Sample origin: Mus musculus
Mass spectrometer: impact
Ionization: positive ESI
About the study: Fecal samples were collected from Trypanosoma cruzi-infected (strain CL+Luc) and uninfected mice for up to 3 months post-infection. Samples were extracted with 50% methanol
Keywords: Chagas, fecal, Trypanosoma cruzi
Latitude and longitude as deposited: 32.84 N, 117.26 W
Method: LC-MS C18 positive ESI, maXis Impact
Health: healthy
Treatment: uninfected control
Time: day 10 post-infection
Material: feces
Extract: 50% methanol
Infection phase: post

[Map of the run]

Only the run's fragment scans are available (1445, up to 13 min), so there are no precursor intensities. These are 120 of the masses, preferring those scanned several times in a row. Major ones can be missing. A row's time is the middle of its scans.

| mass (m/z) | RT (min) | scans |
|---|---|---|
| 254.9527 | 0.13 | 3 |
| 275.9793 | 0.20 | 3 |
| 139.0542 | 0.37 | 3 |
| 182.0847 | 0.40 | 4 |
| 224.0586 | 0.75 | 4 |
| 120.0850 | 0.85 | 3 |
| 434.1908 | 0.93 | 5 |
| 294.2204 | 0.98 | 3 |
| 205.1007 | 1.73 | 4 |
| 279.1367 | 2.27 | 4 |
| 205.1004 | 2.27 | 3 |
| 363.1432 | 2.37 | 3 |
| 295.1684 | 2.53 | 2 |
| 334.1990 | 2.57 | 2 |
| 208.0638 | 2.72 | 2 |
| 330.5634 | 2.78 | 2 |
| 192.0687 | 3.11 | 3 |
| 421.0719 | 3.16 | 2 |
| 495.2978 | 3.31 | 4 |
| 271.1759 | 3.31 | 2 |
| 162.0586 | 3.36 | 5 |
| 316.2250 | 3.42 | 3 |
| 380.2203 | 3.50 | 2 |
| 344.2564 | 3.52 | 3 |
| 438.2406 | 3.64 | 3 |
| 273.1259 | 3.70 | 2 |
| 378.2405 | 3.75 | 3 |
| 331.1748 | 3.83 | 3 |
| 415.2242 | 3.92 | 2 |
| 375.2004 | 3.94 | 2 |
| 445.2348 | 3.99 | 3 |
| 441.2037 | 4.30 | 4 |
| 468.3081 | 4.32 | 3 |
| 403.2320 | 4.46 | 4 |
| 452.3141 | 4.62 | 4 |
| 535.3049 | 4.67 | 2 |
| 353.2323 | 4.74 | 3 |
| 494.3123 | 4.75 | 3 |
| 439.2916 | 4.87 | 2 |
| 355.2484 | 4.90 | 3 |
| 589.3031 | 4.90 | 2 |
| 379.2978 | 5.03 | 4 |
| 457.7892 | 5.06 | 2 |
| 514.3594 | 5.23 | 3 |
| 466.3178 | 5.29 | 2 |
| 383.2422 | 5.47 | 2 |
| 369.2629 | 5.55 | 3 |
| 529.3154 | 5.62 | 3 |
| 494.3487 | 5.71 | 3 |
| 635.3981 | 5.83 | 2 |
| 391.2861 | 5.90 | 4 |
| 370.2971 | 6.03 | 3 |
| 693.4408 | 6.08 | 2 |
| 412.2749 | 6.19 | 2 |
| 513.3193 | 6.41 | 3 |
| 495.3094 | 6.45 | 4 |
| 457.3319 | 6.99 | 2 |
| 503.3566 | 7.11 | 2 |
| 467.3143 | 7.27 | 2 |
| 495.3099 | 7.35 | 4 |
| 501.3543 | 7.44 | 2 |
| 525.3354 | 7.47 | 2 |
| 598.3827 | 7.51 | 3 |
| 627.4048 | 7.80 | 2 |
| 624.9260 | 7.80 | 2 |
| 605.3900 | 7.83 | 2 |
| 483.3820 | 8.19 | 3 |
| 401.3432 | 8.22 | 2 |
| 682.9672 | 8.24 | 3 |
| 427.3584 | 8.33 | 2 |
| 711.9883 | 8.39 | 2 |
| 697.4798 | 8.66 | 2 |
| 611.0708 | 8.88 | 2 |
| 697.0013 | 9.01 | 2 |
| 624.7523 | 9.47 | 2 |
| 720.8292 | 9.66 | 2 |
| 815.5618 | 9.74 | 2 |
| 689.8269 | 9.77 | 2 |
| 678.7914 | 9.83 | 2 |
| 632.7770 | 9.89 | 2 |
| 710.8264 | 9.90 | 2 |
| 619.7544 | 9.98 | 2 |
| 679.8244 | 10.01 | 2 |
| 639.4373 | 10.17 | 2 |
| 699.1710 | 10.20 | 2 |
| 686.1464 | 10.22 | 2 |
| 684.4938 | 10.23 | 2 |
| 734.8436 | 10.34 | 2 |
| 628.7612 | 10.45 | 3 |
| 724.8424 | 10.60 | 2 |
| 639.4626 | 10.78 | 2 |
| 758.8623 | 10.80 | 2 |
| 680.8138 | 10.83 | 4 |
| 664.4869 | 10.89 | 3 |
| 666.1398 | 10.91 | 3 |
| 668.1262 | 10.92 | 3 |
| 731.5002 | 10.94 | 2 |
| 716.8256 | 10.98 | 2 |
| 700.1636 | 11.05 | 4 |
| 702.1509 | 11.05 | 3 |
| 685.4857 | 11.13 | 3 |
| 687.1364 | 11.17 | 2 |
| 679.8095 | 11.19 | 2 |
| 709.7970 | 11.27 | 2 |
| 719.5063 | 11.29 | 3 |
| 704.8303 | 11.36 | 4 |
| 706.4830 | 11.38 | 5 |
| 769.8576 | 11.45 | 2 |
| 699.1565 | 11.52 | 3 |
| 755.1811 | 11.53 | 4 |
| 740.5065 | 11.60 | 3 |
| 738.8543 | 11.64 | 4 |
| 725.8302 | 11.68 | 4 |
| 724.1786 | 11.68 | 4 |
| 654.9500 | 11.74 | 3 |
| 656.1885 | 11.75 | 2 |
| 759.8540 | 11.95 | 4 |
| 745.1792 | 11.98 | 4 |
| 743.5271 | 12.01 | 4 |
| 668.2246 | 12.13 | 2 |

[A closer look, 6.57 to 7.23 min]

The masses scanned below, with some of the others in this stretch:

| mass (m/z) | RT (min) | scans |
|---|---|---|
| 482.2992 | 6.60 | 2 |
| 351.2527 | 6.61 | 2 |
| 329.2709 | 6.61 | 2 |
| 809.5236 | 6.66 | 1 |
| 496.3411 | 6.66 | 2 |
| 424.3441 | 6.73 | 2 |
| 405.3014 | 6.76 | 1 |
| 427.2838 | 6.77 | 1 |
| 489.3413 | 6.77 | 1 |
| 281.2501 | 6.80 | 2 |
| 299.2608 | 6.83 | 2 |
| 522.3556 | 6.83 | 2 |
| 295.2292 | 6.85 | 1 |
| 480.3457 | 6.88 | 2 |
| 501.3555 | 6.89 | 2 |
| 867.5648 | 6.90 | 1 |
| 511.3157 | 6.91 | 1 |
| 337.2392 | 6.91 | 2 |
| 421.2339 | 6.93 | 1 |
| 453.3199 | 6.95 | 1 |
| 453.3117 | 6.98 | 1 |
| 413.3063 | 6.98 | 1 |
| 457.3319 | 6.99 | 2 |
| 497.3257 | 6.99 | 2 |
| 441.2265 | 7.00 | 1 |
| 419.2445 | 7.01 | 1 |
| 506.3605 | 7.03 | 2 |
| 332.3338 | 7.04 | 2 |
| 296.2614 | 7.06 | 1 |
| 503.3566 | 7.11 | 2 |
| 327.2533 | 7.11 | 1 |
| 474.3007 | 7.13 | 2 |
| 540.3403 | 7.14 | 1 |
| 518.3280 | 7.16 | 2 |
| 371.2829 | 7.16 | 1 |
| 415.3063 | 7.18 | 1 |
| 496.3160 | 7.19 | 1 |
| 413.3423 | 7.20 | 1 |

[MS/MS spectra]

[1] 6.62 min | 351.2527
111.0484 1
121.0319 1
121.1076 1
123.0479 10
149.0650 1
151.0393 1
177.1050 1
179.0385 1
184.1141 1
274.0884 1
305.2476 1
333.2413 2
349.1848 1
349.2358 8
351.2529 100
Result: Best ion formula, uncertain: C19H36NaO4+. Another ion of the same compound would help confirm this.

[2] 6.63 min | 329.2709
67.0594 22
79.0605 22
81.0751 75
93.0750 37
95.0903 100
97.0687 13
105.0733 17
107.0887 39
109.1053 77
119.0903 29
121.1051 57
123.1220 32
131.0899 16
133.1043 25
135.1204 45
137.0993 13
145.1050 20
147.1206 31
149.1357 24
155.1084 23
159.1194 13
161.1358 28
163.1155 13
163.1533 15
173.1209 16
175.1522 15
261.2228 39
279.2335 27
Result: Ion formula C19H37O4+; adduct and structure open. Some main peaks are unassigned, so the spectrum may be mixed.

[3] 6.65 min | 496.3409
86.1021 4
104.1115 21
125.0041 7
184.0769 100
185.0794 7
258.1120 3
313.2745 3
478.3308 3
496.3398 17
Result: Ion formula C24H51NO7P+; adduct and structure open. This scan alone may not settle the call. (p = 0.93).
Fragment ions: m/z 496.3398 precursor; m/z 184.0769 C12H10NO+

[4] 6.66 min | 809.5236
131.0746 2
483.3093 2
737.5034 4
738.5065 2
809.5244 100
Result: Best ion formula, uncertain: C39H78NaO15+. Another ion of the same compound would help confirm this.

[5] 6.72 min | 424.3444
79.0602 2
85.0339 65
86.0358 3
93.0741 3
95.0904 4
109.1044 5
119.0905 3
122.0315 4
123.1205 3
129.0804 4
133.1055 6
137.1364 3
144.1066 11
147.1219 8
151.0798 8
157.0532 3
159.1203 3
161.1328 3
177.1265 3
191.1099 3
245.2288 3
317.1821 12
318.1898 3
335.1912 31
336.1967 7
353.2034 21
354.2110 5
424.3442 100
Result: Best ion formula, uncertain: C25H46NO4+. Some main peaks are unassigned, so the spectrum may be mixed.

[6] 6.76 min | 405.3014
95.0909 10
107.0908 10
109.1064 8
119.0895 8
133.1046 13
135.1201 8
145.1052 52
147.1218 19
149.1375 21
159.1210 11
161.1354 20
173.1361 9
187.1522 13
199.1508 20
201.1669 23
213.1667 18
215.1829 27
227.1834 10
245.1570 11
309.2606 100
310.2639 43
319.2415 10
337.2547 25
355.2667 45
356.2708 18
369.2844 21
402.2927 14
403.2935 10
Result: Ion formula C25H41O4+; adduct and structure open. This scan alone may not settle the call. Some main peaks are unassigned, so the spectrum may be mixed.

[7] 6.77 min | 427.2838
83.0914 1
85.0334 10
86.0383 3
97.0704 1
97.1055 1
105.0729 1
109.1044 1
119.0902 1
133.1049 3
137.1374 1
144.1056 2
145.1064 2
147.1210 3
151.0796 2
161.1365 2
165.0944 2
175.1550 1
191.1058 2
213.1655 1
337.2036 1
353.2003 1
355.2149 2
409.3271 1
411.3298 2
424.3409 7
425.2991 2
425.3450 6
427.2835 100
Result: Ion formula C25H40NaO4+; adduct and structure open. Another ion of the same compound would help confirm this.

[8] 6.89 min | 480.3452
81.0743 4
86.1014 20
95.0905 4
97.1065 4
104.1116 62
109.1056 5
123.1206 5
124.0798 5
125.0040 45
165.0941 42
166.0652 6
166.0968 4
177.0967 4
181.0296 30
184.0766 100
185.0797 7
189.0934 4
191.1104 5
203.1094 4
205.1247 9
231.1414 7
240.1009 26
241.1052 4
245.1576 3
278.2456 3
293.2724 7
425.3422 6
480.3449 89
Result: Best ion formula, uncertain: C24H51NO6P+. This scan alone may not settle the call.

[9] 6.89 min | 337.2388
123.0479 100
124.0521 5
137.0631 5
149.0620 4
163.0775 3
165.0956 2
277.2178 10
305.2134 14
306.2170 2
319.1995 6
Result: Best ion formula, uncertain: C20H33O4+. Some main peaks are unassigned, so the spectrum may be mixed.

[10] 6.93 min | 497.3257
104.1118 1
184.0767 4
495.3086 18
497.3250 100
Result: Best ion formula, uncertain: C29H46NaO5+. This scan alone may not settle the call.

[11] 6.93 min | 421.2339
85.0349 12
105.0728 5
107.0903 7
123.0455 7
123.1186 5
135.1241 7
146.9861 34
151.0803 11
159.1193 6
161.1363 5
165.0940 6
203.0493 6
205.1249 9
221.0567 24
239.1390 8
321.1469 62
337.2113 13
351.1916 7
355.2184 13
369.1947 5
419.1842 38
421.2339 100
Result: Ion formula C18H39NaO7P+; adduct and structure open.

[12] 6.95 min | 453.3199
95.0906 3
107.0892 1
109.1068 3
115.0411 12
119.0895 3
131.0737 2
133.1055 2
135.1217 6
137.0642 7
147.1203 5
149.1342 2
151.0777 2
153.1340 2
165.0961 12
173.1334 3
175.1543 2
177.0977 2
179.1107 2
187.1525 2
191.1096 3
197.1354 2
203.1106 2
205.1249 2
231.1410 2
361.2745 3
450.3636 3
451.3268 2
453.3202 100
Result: Ion formula C24H46NaO6+; adduct and structure open. This scan alone may not settle the call.

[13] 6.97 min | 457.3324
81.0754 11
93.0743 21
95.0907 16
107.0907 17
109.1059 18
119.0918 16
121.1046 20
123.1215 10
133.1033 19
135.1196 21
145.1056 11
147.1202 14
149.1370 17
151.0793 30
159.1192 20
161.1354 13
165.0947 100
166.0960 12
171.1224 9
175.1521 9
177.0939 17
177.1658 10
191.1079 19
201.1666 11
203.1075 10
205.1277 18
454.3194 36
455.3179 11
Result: Best ion formula, uncertain: C29H45O4+. This scan alone may not settle the call. Some main peaks are unassigned, so the spectrum may be mixed.

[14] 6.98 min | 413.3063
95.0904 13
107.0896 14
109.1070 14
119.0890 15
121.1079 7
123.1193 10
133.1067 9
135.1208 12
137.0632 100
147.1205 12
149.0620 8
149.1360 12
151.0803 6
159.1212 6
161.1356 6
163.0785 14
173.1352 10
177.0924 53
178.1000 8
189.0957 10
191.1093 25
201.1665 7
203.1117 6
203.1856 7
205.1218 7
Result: Best ion formula, uncertain: C27H41O3+. Another ion of the same compound would help confirm this. Some main peaks are unassigned, so the spectrum may be mixed.

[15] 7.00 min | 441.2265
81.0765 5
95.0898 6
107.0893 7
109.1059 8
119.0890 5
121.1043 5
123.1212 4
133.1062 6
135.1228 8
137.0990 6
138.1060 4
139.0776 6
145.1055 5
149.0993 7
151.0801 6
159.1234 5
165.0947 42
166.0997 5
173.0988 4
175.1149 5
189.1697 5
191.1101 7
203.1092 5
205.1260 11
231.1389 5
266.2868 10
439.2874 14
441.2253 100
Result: Ion formula C24H34NaO6+; adduct and structure open. This scan alone may not settle the call.

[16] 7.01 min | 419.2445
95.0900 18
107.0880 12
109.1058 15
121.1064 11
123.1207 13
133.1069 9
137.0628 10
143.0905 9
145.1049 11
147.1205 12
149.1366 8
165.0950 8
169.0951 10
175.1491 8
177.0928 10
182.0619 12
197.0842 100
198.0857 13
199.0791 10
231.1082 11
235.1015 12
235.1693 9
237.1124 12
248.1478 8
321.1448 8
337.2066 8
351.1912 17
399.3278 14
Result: Best ion formula, uncertain: C24H35O6+. Some main peaks are unassigned, so the spectrum may be mixed.

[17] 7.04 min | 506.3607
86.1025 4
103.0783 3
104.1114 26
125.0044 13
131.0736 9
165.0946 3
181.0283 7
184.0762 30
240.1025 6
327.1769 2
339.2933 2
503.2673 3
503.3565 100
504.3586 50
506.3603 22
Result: Ion formula C26H53NO6P+; adduct and structure open. Some main peaks are unassigned, so the spectrum may be mixed.

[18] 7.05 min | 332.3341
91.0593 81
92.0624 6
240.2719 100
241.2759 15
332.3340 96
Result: Ion formula C23H42N+; adduct and structure open. This scan alone may not settle the call. Some main peaks are unassigned, so the spectrum may be mixed.

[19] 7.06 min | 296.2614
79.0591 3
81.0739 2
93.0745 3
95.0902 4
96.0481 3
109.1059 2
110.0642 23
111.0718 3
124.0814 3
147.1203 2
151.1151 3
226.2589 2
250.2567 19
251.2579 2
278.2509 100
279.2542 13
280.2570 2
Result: Neutral losses: H2O to 278.2509, CH2O2 to 250.2567. Formula: undetermined. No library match.

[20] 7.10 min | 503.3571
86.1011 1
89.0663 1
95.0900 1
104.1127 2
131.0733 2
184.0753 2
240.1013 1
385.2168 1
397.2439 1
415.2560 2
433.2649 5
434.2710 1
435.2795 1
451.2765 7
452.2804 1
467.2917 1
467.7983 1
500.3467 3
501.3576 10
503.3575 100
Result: Best ion formula, uncertain: C25H52NaO8+. Another ion of the same compound would help confirm this.

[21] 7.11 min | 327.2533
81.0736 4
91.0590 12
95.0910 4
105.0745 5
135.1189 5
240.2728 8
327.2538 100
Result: Best ion formula, uncertain: C19H35O4+. This spectrum alone may not be enough to confirm it.

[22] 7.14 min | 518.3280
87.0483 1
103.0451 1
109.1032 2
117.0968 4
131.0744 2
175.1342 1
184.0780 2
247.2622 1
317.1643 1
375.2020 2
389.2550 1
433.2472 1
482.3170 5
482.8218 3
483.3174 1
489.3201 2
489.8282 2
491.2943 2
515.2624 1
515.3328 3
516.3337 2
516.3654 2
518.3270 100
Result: Best ion formula, uncertain: C26H49NO7P+. This scan alone may not settle the call.

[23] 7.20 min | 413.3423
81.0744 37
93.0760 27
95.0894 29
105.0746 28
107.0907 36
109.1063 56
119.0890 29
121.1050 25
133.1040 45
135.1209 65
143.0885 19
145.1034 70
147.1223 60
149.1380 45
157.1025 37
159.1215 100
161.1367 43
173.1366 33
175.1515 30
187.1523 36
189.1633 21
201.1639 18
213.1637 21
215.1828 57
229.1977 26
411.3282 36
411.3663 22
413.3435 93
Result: Best ion formula, uncertain: C28H45O2+. Some main peaks are unassigned, so the spectrum may be mixed.

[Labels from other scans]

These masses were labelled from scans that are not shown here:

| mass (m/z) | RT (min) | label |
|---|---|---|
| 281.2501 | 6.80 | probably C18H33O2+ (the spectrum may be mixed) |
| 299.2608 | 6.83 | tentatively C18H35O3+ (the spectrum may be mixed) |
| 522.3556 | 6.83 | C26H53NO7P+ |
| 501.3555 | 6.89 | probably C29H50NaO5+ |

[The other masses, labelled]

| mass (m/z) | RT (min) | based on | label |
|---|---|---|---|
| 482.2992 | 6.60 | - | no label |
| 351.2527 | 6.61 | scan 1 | tentatively C19H36NaO4+ |
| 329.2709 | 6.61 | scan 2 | probably C19H37O4+ (the spectrum may be mixed) |
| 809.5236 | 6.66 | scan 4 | tentatively C39H78NaO15+ |
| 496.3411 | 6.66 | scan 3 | probably C24H51NO7P+ |
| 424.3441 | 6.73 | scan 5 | tentatively C25H46NO4+ (the spectrum may be mixed) |
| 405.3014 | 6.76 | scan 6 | probably C25H41O4+ (the spectrum may be mixed) |
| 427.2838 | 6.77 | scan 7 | probably C25H40NaO4+ |
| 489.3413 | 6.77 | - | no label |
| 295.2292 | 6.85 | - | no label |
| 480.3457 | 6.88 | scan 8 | tentatively C24H51NO6P+ |
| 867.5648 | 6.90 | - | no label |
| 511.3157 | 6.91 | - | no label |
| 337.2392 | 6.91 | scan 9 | tentatively C20H33O4+ (the spectrum may be mixed) |
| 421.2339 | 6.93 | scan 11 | probably C18H39NaO7P+ |
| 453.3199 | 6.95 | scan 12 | probably C24H46NaO6+ |
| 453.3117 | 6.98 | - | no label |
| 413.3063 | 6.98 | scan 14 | tentatively C27H41O3+ (the spectrum may be mixed) |
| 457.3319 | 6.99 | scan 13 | tentatively C29H45O4+ (the spectrum may be mixed) |
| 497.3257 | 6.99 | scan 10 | tentatively C29H46NaO5+ |
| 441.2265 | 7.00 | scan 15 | probably C24H34NaO6+ |
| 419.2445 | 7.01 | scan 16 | tentatively C24H35O6+ (the spectrum may be mixed) |
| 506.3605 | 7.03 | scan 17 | probably C26H53NO6P+ (the spectrum may be mixed) |
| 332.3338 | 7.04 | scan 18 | probably C23H42N+ (the spectrum may be mixed) |
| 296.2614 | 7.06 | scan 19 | no label |
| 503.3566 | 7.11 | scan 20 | tentatively C25H52NaO8+ |
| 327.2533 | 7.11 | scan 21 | tentatively C19H35O4+ |
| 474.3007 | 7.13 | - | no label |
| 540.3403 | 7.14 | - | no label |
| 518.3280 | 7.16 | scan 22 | tentatively C26H49NO7P+ |
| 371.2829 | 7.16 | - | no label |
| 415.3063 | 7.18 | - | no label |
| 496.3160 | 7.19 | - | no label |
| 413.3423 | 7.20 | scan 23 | tentatively C28H45O2+ (the spectrum may be mixed) |